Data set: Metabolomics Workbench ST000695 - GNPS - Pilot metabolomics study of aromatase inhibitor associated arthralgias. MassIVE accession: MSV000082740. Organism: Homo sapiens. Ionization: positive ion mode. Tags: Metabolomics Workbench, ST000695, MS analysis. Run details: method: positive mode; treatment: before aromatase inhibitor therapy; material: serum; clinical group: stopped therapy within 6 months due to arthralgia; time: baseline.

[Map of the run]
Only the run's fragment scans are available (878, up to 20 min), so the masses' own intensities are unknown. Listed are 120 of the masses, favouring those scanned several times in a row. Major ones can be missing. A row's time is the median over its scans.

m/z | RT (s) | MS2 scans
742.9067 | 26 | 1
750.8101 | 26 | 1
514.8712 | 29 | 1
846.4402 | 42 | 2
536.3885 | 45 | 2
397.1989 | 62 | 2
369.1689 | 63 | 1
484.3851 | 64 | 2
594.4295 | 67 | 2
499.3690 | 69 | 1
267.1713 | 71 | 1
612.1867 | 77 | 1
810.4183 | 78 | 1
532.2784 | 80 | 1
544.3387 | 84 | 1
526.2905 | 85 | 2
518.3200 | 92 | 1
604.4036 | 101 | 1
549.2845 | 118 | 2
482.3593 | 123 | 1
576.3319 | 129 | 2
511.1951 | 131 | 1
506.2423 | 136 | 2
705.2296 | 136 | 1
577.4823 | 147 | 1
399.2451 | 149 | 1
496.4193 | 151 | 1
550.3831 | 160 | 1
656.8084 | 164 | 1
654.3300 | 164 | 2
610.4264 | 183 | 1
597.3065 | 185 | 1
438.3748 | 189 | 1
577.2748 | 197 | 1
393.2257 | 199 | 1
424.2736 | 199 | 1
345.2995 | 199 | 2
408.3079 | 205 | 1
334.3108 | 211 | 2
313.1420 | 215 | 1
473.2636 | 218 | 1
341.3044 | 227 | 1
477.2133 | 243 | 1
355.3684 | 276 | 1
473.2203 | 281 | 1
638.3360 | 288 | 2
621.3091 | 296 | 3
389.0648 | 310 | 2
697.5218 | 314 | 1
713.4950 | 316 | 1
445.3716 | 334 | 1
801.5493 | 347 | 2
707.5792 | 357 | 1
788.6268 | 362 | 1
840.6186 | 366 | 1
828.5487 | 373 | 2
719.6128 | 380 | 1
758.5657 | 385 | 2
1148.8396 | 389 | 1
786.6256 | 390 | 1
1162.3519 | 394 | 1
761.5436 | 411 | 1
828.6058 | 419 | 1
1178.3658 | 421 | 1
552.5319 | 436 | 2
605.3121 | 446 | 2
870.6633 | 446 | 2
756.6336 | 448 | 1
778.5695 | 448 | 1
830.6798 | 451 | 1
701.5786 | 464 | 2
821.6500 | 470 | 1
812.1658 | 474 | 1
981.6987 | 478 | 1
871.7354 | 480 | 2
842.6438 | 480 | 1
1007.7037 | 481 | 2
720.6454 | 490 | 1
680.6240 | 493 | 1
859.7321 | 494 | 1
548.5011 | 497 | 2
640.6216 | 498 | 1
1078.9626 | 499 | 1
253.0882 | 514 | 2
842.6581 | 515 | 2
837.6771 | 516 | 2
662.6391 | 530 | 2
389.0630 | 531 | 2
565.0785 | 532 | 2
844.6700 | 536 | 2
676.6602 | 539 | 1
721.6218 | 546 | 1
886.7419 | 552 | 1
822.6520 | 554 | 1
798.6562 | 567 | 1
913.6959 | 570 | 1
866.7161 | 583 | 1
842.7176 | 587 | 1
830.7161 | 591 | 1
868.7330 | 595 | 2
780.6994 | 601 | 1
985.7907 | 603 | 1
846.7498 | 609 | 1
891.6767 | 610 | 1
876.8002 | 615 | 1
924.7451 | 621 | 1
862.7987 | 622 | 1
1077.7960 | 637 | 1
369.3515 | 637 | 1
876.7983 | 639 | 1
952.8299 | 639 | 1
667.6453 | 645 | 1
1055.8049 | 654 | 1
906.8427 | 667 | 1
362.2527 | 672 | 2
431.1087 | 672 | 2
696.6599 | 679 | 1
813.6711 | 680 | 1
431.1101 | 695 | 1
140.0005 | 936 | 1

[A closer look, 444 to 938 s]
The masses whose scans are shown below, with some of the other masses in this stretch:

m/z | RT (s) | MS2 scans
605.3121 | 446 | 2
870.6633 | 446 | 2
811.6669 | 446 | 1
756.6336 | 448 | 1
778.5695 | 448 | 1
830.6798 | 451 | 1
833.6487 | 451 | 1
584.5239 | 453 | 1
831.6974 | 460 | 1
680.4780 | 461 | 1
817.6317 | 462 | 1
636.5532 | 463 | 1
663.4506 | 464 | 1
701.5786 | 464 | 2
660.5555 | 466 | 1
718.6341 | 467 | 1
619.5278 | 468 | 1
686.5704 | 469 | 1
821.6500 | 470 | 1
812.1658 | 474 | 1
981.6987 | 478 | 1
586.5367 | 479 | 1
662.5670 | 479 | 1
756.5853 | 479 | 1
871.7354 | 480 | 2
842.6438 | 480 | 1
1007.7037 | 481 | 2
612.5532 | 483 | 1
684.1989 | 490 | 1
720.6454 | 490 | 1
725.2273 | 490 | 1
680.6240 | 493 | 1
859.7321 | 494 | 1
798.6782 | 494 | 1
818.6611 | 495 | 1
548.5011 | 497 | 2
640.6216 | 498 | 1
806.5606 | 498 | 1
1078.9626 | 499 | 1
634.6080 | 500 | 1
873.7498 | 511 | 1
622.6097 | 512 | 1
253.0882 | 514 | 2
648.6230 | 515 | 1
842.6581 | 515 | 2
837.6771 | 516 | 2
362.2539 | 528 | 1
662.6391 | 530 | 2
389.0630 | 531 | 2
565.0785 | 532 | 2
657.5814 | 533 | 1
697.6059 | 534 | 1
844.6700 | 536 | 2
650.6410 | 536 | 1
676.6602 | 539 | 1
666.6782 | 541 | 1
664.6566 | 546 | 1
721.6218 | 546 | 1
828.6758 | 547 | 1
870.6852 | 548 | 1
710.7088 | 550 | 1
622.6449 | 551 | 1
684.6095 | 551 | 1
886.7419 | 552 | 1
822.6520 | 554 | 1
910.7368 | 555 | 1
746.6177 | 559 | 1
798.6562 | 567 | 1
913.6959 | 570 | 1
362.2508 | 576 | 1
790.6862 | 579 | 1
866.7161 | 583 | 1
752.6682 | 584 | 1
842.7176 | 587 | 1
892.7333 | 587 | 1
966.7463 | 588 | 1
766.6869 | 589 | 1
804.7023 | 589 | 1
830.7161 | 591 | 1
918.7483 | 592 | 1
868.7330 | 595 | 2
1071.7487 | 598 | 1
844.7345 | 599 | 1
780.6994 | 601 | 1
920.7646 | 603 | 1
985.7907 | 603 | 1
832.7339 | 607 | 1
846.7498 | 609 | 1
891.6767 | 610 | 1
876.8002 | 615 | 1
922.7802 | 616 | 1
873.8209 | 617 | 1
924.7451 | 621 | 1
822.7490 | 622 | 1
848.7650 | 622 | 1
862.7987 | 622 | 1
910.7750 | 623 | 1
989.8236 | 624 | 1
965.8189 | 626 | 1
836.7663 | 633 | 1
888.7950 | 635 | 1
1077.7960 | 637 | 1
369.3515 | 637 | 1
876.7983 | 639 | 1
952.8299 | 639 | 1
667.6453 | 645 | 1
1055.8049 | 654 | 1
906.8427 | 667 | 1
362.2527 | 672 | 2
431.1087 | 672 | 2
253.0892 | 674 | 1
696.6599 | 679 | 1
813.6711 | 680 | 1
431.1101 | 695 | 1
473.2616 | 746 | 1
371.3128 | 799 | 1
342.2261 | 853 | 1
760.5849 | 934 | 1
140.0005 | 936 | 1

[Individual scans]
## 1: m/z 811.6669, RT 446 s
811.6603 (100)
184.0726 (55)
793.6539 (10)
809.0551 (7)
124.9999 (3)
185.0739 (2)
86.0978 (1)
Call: Fragments are those of a sphingomyelin. Mass fits SM 42:3;O2, C47H91N2O6P, as [M+H]+.
Peak assignments: m/z 124.9999 C2H6O4P+; m/z 184.0726 C5H15NO4P+

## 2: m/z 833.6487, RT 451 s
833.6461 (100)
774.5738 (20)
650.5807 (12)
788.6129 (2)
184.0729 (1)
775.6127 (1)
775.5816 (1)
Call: Elutes with scan 1, and the two masses fit one molecule, C47H91N2O6P, as [M+H]+ there and [M+Na]+ here. [M+Na]+ of SM 42:3;O2, C47H91N2O6P. (p = 0.96).
Peak assignments: m/z 774.5738 C44H82NNaO6P+; m/z 833.6461 C47H91N2NaO6P+ precursor

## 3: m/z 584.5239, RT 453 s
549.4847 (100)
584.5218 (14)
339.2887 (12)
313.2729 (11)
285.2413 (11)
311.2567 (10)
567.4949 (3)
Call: Ion formula C35H70NO5+; adduct and structure open.

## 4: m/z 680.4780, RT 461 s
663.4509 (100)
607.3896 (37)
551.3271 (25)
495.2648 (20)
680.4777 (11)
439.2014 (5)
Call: [M+NH4]+ of C42H63O4P; probably Tris(2,4-di-tert-butylphenyl)phosphate, CC(C)(C)c1ccc(OP(=O)(Oc2ccc(C(C)(C)C)cc2C(C)(C)C)Oc2ccc(C(C)(C)C)cc2C(C)(C)C)c(C(C)(C)C)c1 or a near isomer. (p = 0.78). Likely class: Organic phosphoric acids and derivatives.
Possible structures for C42H63O4P [M+NH4]+ (probability): Tris(2,4-di-tert-butylphenyl)phosphate, CC(C)(C)c1ccc(OP(=O)(Oc2ccc(C(C)(C)C)cc2C(C)(C)C)Oc2ccc(C(C)(C)C)cc2C(C)(C)C)c(C(C)(C)C)c1, p=0.36; tris(3,5-ditert-butylphenyl) phosphate, CC(C)(C)c1cc(OP(=O)(Oc2cc(C(C)(C)C)cc(C(C)(C)C)c2)Oc2cc(C(C)(C)C)cc(C(C)(C)C)c2)cc(C(C)(C)C)c1, p=0.04; none of these, p=0.60
Peak assignments: m/z 439.2014 C26H32O4P+; m/z 495.2648 C30H40O4P+; m/z 551.3271 C34H48O4P+; m/z 607.3896 C38H56O4P+; m/z 663.4509 C42H64O4P+; m/z 680.4777 C42H67NO4P+ precursor

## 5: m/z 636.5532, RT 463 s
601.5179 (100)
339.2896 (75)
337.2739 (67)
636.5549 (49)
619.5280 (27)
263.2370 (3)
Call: The fragments point to diacylglycerol: DG 18:1_18:2, C39H70O5, [M+NH4]+. Double-bond positions are not determined.
Peak assignments: m/z 337.2739 C21H37O3+; m/z 339.2896 C21H39O3+; m/z 601.5179 C39H69O4+; m/z 619.5280 C39H71O5+; m/z 636.5549 C39H74NO5+ precursor

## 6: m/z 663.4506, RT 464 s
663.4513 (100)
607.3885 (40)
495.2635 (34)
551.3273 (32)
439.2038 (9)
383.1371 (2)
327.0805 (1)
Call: Comes out with scan 4, and together they fit one molecule, C42H63O4P, as [M+NH4]+ there and [M+H]+ here. [M+H]+ of Tris(2,4-di-tert-butylphenyl)phosphate (C42H63O4P); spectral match. CC(C)(C)c1ccc(OP(=O)(Oc2ccc(C(C)(C)C)cc2C(C)(C)C)Oc2ccc(C(C)(C)C)cc2C(C)(C)C)c(C(C)(C)C)c1. Compound class: Organic acids and derivatives > Organic phosphoric acids and derivatives.
Peak assignments: m/z 439.2038 C26H32O4P+; m/z 551.3273 C34H48O4P+; m/z 607.3885 C38H56O4P+; m/z 663.4513 C42H64O4P+ precursor

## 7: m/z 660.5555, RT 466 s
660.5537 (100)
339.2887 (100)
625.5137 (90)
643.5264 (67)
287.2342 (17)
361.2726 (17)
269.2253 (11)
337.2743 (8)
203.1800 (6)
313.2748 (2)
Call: Likely formula C41H70O5 ([M+NH4]+, ion C41H74NO5+).

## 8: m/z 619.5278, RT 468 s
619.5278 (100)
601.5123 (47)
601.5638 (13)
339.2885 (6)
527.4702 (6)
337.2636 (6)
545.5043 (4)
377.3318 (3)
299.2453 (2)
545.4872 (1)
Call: Ion formula C39H71O5+; adduct and structure open. A better scan would help confirm this.

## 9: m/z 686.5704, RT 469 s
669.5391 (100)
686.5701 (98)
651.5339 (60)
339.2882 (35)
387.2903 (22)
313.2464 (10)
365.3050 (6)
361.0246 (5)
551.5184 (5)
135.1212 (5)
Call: Ion formula C43H76NO5+; adduct and structure open. (p = 1.00). Likely class: Glycerolipids.
Peak assignments: m/z 339.2882 C21H39O3+; m/z 365.3050 C23H41O3+; m/z 387.2903 C25H39O3+; m/z 551.5184 C39H67O+; m/z 651.5339 C43H71O4+; m/z 686.5701 C43H76NO5+ precursor

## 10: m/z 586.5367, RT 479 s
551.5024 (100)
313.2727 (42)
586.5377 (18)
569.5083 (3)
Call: diacylglycerol; DG 16:0_16:0; C35H68O5; [M+NH4]+.
Peak assignments: m/z 313.2727 C19H37O3+; m/z 551.5024 C35H67O4+; m/z 586.5377 C35H72NO5+ precursor

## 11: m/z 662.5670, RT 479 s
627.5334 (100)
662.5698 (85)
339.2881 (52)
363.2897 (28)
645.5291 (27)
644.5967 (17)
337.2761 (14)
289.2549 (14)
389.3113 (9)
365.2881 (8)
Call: DG 18:1_20:3, C41H72O5, [M+NH4]+; diacylglycerol by its class-specific fragments.
Peak assignments: m/z 289.2549 C20H33O+; m/z 337.2761 C21H37O3+; m/z 339.2881 C21H39O3+; m/z 363.2897 C23H39O3+; m/z 627.5334 C41H71O4+; m/z 662.5698 C41H76NO5+ precursor

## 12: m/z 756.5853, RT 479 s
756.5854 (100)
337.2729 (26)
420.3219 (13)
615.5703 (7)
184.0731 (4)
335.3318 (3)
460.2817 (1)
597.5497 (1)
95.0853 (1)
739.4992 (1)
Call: The ion is best explained as C43H83NO7P+.
Peak assignments: m/z 184.0731 C5H15NO4P+; m/z 335.3318 C23H43O+; m/z 337.2729 C21H37O3+; m/z 420.3219 C22H47NO4P+; m/z 460.2817 C23H43NO6P+; m/z 615.5703 C41H75O3+; m/z 756.5854 C43H83NO7P+ precursor

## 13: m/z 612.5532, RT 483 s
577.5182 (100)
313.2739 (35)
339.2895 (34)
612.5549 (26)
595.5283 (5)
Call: [M+NH4]+ of DG 16:0_18:1, C37H70O5 (rule-based lipid annotation). Double-bond positions are not determined.
Peak assignments: m/z 313.2739 C19H37O3+; m/z 339.2895 C21H39O3+; m/z 577.5182 C37H69O4+; m/z 595.5283 C37H71O5+; m/z 612.5549 C37H74NO5+ precursor

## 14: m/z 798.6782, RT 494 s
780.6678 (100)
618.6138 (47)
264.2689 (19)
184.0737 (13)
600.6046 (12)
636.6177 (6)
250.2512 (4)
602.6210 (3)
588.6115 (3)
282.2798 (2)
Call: Likely formula C47H91NO8 ([M+H]+, ion C47H92NO8+). (p = 1.00). Likely class: Sphingolipids.
Peak assignments: m/z 264.2689 C18H34N+; m/z 618.6138 C45H78+•; m/z 780.6678 C47H90NO7+

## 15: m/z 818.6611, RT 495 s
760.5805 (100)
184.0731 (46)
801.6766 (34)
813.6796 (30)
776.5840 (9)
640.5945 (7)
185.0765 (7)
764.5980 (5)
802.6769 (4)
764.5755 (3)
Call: Best ion formula, uncertain: C46H93NO8P+.

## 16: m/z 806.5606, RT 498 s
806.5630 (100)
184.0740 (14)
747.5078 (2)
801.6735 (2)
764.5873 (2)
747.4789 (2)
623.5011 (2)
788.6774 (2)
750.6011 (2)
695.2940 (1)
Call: phosphatidylcholine; PC 38:6; C46H80NO8P; [M+H]+. Only the total of carbons and double bonds is known.
Peak assignments: m/z 184.0740 C5H15NO4P+; m/z 806.5630 C46H81NO8P+ precursor

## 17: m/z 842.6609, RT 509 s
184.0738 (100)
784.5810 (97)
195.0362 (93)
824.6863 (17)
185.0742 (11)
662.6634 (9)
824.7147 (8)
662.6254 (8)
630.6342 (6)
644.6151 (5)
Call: [M+H]+ of PC 40:2, C48H92NO8P (rule-based lipid annotation).
Peak assignments: m/z 184.0738 C5H15NO4P+; m/z 662.6634 C47H84N+

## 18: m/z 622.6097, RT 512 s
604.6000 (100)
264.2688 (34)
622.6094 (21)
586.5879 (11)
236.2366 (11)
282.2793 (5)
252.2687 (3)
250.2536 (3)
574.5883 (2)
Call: Fragments are those of a ceramide. Mass fits Cer 40:1;O2, C40H79NO3, as [M+H]+.
Peak assignments: m/z 236.2366 C16H30N+; m/z 264.2688 C18H34N+; m/z 282.2793 C18H36NO+; m/z 604.6000 C40H78NO2+; m/z 622.6094 C40H80NO3+ precursor

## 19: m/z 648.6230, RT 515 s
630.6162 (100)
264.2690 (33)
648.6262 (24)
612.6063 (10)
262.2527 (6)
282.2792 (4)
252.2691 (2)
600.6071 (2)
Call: Fragments are those of a ceramide. Mass fits Cer 18:1;O2/24:1, C42H81NO3, as [M+H]+.
Peak assignments: m/z 262.2527 C18H32N+; m/z 264.2690 C18H34N+; m/z 282.2792 C18H36NO+; m/z 612.6063 C42H78NO+; m/z 630.6162 C42H80NO2+; m/z 648.6262 C42H82NO3+ precursor

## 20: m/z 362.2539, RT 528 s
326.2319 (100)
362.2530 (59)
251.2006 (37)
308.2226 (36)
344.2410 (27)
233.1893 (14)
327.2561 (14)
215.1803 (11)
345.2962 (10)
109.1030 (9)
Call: Likely formula C18H35NO6 ([M+H]+, ion C18H36NO6+). (p = 0.96). Likely class: Carboxylic acids and derivatives.
Possible structures for C18H35NO6 [M+H]+ (probability): O=C(O)CNC(=O)CCCCCCCC(O)C(O)CCCCCCO (in silico), p=0.19; none of these, p=0.81
Peak assignments: m/z 215.1803 C16H23+; m/z 233.1893 C16H25O+; m/z 251.2006 C16H27O2+; m/z 308.2226 C18H30NO3+; m/z 326.2319 C18H32NO4+; m/z 362.2530 C18H36NO6+ precursor

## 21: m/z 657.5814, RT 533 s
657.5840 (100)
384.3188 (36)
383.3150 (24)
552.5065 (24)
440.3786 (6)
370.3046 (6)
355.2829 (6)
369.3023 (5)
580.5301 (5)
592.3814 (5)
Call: Ion formula C39H78NO6+; adduct and structure open. The selected precursor is its M+1 isotope peak.

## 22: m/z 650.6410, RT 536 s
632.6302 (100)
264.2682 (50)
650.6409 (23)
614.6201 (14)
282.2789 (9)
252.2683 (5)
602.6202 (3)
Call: ceramide; Cer 18:1;O2/24:0; C42H83NO3; [M+H]+. Double-bond positions are not determined.
Peak assignments: m/z 252.2683 C17H34N+; m/z 264.2682 C18H34N+; m/z 282.2789 C18H36NO+; m/z 650.6409 C42H84NO3+ precursor

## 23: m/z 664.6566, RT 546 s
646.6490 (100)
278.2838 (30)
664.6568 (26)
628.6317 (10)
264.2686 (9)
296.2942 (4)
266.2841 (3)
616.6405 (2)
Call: Likely formula C43H85NO3 ([M+H]+, ion C43H86NO3+). (p = 0.99). Likely class: Sphingolipids.
Peak assignments: m/z 264.2686 C18H34N+; m/z 278.2838 C19H36N+; m/z 646.6490 C43H84NO2+; m/z 664.6568 C43H86NO3+ precursor

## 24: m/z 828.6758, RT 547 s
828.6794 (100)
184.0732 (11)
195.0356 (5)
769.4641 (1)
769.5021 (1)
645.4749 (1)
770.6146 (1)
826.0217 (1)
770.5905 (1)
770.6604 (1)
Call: [M+H]+ of PC O-40:2, C48H94NO7P (rule-based lipid annotation). Only the total of carbons and double bonds is known.
Peak assignments: m/z 184.0732 C5H15NO4P+; m/z 828.6794 C48H95NO7P+ precursor

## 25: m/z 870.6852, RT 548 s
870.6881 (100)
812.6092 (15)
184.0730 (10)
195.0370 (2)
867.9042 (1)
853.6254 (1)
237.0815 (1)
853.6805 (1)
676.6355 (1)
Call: phosphatidylcholine; PC 42:2; C50H96NO8P; [M+H]+.
Peak assignments: m/z 184.0730 C5H15NO4P+; m/z 870.6881 C50H97NO8P+ precursor

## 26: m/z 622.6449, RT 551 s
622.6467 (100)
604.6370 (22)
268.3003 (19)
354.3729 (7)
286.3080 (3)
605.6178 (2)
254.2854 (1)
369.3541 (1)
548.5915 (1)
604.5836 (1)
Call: Likely formula C41H83NO2 ([M+H]+, ion C41H84NO2+). (p = 0.98). Likely class: Fatty Acyls.
Possible structures for C41H83NO2 [M+H]+ (probability): CCCCCCCCCCCCCCCCCCCCCCC(=O)NC(C)C(O)CCCCCCCCCCCCCCC (in silico), p=0.19; none of these, p=0.81
Peak assignments: m/z 254.2854 C17H36N+; m/z 268.3003 C18H38N+; m/z 354.3729 C23H48NO+; m/z 604.6370 C41H82NO+; m/z 622.6467 C41H84NO2+ precursor

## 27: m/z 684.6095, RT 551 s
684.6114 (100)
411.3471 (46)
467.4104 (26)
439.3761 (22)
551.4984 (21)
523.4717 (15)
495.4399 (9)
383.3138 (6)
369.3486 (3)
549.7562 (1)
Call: [M+NH4]+ of TG 38:0, C41H78O6 (rule-based lipid annotation). Only the total of carbons and double bonds is known.
Peak assignments: m/z 383.3138 C23H43O4+; m/z 411.3471 C25H47O4+; m/z 467.4104 C29H55O4+; m/z 495.4399 C31H59O4+; m/z 523.4717 C33H63O4+; m/z 684.6114 C41H82NO6+ precursor

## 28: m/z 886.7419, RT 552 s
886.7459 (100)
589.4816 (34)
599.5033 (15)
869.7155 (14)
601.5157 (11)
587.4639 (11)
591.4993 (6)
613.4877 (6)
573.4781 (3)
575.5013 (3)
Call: Best ion formula, uncertain: C55H100NO7+.
Peak assignments: m/z 575.5013 C37H67O4+; m/z 589.4816 C37H65O5+; m/z 591.4993 C37H67O5+; m/z 599.5033 C39H67O4+; m/z 613.4877 C39H65O5+; m/z 886.7459 C55H100NO7+ precursor

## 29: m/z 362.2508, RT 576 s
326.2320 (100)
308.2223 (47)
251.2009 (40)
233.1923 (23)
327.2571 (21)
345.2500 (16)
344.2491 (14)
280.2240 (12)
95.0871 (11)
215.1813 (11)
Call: Likely formula C18H35NO6 ([M+H]+, ion C18H36NO6+). (p = 0.95). Likely class: Carboxylic acids and derivatives.
Possible structures for C18H35NO6 [M+H]+ (probability): O=C(O)CNC(=O)CCCCCCCC(O)C(O)CCCCCCO (in silico), p=0.19; none of these, p=0.81
Peak assignments: m/z 215.1813 C16H23+; m/z 233.1923 C16H25O+; m/z 251.2009 C16H27O2+; m/z 308.2223 C18H30NO3+; m/z 326.2320 C18H32NO4+

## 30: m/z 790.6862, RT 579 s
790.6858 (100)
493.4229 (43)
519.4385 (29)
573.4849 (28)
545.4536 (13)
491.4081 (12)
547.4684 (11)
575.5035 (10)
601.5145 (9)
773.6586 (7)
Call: triacylglycerol; TG 46:3; C49H88O6; [M+NH4]+.
Peak assignments: m/z 491.4081 C31H55O4+; m/z 493.4229 C31H57O4+; m/z 519.4385 C33H59O4+; m/z 575.5035 C37H67O4+; m/z 790.6858 C49H92NO6+ precursor

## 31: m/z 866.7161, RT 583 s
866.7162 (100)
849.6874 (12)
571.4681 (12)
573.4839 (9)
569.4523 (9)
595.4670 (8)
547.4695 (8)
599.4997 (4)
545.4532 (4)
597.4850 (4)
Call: The ion is best explained as C55H96NO6+.
Peak assignments: m/z 597.4850 C39H65O4+; m/z 866.7162 C55H96NO6+ precursor

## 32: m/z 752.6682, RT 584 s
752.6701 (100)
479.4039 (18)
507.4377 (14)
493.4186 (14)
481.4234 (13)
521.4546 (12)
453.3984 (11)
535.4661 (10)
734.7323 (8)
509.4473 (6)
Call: Level 4: C46H90NO6+.
Peak assignments: m/z 453.3984 C28H53O4+; m/z 481.4234 C30H57O4+; m/z 521.4546 C33H61O4+; m/z 752.6701 C46H90NO6+ precursor

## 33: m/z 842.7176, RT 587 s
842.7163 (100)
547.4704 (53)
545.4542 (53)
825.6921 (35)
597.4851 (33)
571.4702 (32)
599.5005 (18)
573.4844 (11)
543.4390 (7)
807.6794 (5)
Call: Formula only (level 4): ion C53H96NO6+; adduct uncertain.
Peak assignments: m/z 543.4390 C35H59O4+; m/z 545.4542 C35H61O4+; m/z 547.4704 C35H63O4+; m/z 571.4702 C37H63O4+; m/z 597.4851 C39H65O4+; m/z 842.7163 C53H96NO6+ precursor

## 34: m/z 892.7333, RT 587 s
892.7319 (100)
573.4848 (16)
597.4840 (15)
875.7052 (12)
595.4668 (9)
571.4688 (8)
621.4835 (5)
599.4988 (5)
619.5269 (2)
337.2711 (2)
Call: Precursor ion composition C57H98NO6+; no structure assigned.
Peak assignments: m/z 619.5269 C39H71O5+; m/z 892.7319 C57H98NO6+ precursor

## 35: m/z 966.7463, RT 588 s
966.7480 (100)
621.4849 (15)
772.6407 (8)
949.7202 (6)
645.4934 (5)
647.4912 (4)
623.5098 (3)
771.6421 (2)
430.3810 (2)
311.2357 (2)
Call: Formula only (level 4): ion C63H100NO6+; adduct uncertain.
Peak assignments: m/z 311.2357 C22H31O+; m/z 430.3810 C29H50O2+•; m/z 621.4849 C41H65O4+; m/z 647.4912 C42H65NO4+•; m/z 771.6421 C56H83O+; m/z 772.6407 C55H82NO+; m/z 966.7480 C63H100NO6+ precursor

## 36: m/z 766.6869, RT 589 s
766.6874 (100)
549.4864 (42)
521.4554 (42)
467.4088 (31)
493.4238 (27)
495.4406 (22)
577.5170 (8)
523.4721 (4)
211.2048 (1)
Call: triacylglycerol; TG 44:1; C47H88O6; [M+NH4]+.
Peak assignments: m/z 467.4088 C29H55O4+; m/z 493.4238 C31H57O4+; m/z 495.4406 C31H59O4+; m/z 521.4554 C33H61O4+; m/z 523.4721 C33H63O4+; m/z 549.4864 C35H65O4+; m/z 577.5170 C37H69O4+; m/z 766.6874 C47H92NO6+ precursor

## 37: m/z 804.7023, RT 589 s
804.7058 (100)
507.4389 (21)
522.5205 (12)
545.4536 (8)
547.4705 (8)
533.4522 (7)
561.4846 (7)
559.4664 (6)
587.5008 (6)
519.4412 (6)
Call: Ion formula C50H94NO6+; adduct and structure open. (p = 0.98). Likely class: Glycerolipids.
Peak assignments: m/z 507.4389 C32H59O4+; m/z 519.4412 C33H59O4+; m/z 522.5205 C38H66+•; m/z 547.4705 C35H63O4+; m/z 587.5008 C38H67O4+; m/z 804.7058 C50H94NO6+ precursor

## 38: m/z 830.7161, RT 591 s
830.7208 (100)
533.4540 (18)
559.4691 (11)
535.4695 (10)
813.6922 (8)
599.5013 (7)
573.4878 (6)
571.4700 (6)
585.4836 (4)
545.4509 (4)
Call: Ion formula C52H96NO6+; adduct and structure open. (p = 0.99). Likely class: Glycerolipids.
Peak assignments: m/z 533.4540 C34H61O4+; m/z 571.4700 C37H63O4+; m/z 573.4878 C37H65O4+; m/z 599.5013 C39H67O4+; m/z 830.7208 C52H96NO6+ precursor

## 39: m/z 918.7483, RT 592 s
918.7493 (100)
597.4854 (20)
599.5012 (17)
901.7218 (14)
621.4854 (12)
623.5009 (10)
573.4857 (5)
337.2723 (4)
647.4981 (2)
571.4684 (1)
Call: Ion formula C59H100NO6+; adduct and structure open. (p = 1.00). Likely class: Glycerolipids.
Peak assignments: m/z 337.2723 C21H37O3+; m/z 573.4857 C37H65O4+; m/z 597.4854 C39H65O4+; m/z 599.5012 C39H67O4+; m/z 621.4854 C41H65O4+; m/z 623.5009 C41H67O4+; m/z 918.7493 C59H100NO6+ precursor

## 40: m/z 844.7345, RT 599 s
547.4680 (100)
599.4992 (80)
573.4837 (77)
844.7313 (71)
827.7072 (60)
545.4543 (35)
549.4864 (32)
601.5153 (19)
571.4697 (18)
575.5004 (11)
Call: Precursor ion composition C53H98NO6+; no structure assigned.
Peak assignments: m/z 545.4543 C35H61O4+; m/z 549.4864 C35H65O4+; m/z 571.4697 C37H63O4+; m/z 844.7313 C53H98NO6+ precursor

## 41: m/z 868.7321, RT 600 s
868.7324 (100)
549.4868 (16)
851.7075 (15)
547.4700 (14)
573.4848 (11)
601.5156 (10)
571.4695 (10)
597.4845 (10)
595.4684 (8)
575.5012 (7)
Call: Precursor ion composition C55H98NO6+; no structure assigned.
Peak assignments: m/z 547.4700 C35H63O4+; m/z 549.4868 C35H65O4+; m/z 571.4695 C37H63O4+; m/z 575.5012 C37H67O4+; m/z 868.7324 C55H98NO6+ precursor

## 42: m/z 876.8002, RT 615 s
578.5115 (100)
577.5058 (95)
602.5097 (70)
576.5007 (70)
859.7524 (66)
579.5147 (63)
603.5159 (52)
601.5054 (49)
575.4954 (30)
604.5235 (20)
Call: No confident formula. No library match.

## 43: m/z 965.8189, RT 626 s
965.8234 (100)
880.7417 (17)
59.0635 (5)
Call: Best ion formula, uncertain: C61H109N2O6+. This ion alone may not settle the call. (p = 0.66).
Peak assignments: m/z 880.7417 C56H98NO6+; m/z 965.8234 C61H109N2O6+ precursor

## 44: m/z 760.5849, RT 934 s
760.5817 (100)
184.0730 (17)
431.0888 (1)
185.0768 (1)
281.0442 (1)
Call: Likely formula C42H82NO8P ([M+H]+, ion C42H83NO8P+). (p = 0.76). Likely class: Glycerophospholipids.
Peak assignments: m/z 184.0730 C5H15NO4P+; m/z 760.5817 C42H83NO8P+ precursor

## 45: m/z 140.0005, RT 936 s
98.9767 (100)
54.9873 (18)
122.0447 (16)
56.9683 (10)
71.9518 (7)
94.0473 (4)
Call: Likely inorganic or metal-containing ion. (p = 0.80)

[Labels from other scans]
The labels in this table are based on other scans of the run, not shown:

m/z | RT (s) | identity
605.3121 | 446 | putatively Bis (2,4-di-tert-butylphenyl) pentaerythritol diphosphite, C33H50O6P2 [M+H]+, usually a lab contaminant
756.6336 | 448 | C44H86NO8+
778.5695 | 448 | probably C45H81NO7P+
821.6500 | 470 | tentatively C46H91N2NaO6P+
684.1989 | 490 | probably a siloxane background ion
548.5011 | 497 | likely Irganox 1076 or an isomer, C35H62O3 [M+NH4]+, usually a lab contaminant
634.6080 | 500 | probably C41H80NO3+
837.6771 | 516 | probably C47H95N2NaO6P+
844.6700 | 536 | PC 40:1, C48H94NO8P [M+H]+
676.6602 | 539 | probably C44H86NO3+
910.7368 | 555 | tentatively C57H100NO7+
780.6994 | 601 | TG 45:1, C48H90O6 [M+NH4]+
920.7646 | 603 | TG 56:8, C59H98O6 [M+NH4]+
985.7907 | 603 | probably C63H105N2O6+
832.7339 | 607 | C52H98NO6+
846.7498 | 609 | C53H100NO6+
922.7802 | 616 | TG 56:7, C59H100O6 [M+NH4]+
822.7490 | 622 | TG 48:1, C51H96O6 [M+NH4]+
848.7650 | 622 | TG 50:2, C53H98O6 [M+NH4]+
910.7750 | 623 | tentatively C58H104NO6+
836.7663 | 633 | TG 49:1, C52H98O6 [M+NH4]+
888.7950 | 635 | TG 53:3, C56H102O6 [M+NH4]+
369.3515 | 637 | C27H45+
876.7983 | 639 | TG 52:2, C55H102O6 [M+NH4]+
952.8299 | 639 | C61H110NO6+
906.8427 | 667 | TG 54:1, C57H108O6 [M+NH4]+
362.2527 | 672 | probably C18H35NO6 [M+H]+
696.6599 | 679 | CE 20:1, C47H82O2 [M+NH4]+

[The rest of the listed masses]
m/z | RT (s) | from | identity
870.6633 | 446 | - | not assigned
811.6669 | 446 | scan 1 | SM 42:3;O2, C47H91N2O6P [M+H]+
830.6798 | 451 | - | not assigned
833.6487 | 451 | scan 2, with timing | probably [M+Na]+ of the molecule that gives 811.6669 (SM 42:3;O2)
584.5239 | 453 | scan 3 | probably C35H70NO5+
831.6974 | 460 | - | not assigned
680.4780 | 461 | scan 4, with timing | probably [M+NH4]+ of the molecule that gives 663.4506 (putatively Tris(2,4-di-tert-butylphenyl)phosphate), usually a lab contaminant
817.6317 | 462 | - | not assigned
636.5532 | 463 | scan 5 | DG 18:1_18:2, C39H70O5 [M+NH4]+
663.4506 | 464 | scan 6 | putatively Tris(2,4-di-tert-butylphenyl)phosphate, C42H63O4P [M+H]+, usually a lab contaminant
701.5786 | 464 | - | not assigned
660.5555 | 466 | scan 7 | probably C41H70O5 [M+NH4]+
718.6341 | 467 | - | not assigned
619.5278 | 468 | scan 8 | probably C39H71O5+
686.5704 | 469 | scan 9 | C43H76NO5+
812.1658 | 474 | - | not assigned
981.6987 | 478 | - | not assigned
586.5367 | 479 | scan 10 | DG 16:0_16:0, C35H68O5 [M+NH4]+
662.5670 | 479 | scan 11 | DG 18:1_20:3, C41H72O5 [M+NH4]+
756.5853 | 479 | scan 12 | C43H83NO7P+
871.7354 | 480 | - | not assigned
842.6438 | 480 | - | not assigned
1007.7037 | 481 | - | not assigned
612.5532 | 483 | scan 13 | DG 16:0_18:1, C37H70O5 [M+NH4]+
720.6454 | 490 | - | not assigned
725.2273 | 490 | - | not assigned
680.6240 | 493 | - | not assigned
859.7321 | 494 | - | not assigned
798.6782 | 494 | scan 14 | probably C47H91NO8 [M+H]+
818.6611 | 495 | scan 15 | tentatively C46H93NO8P+
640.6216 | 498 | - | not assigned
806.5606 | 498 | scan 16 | PC 38:6, C46H80NO8P [M+H]+
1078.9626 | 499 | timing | probably [2M+NH4]+ of the molecule that gives 548.5011 (likely Irganox 1076 or an isomer), usually a lab contaminant
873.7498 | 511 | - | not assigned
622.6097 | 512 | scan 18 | Cer 40:1;O2, C40H79NO3 [M+H]+
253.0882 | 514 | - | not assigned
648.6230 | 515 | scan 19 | Cer 18:1;O2/24:1, C42H81NO3 [M+H]+
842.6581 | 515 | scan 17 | PC 40:2, C48H92NO8P [M+H]+
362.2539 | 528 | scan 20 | probably C18H35NO6 [M+H]+
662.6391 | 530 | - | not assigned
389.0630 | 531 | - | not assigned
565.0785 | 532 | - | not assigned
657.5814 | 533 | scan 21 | perhaps an isotope peak of C39H78NO6+
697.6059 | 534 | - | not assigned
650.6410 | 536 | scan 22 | Cer 18:1;O2/24:0, C42H83NO3 [M+H]+
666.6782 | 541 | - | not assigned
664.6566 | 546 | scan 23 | probably C43H85NO3 [M+H]+
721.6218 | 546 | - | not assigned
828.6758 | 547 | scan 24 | PC O-40:2, C48H94NO7P [M+H]+
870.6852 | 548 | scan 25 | PC 42:2, C50H96NO8P [M+H]+
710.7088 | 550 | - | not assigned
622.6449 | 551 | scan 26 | probably C41H83NO2 [M+H]+
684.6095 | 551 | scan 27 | TG 38:0, C41H78O6 [M+NH4]+
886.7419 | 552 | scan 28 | tentatively C55H100NO7+
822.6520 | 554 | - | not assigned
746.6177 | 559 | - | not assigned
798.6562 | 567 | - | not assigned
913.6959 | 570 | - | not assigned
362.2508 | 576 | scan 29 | probably C18H35NO6 [M+H]+
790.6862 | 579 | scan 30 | TG 46:3, C49H88O6 [M+NH4]+
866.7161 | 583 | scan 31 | C55H96NO6+
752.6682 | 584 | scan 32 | C46H90NO6+
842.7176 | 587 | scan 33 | C53H96NO6+
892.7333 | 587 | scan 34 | C57H98NO6+
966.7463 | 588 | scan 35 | C63H100NO6+
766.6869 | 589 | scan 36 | TG 44:1, C47H88O6 [M+NH4]+
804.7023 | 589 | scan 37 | C50H94NO6+
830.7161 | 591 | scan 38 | C52H96NO6+
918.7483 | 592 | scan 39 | C59H100NO6+
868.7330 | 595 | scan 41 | C55H98NO6+
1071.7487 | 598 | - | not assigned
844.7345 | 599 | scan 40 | C53H98NO6+
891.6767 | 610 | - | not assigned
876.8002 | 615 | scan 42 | not assigned
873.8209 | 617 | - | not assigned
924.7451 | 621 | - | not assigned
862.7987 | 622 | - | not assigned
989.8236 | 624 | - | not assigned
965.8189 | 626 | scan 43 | tentatively C61H109N2O6+
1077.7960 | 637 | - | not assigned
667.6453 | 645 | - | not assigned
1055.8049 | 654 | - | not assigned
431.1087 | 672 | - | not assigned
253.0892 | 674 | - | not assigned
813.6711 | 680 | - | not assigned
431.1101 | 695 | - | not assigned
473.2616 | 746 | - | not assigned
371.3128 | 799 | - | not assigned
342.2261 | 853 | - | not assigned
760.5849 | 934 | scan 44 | probably C42H82NO8P [M+H]+
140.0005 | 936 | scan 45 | probably an inorganic or metal-containing ion

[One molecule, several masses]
- At 446 s, 2 masses probably come from one molecule, SM 42:3;O2 (C47H91N2O6P): 811.6669 [M+H]+ and 833.6487 [M+Na]+.
- At 464 s, 2 masses probably come from one molecule, putatively Tris(2,4-di-tert-butylphenyl)phosphate (C42H63O4P), usually a lab contaminant: 663.4506 [M+H]+ and 680.4780 [M+NH4]+.
- At 497 s, 2 masses probably come from one molecule, likely Irganox 1076 or an isomer (C35H62O3), usually a lab contaminant: 548.5011 [M+NH4]+ and 1078.9626 [2M+NH4]+.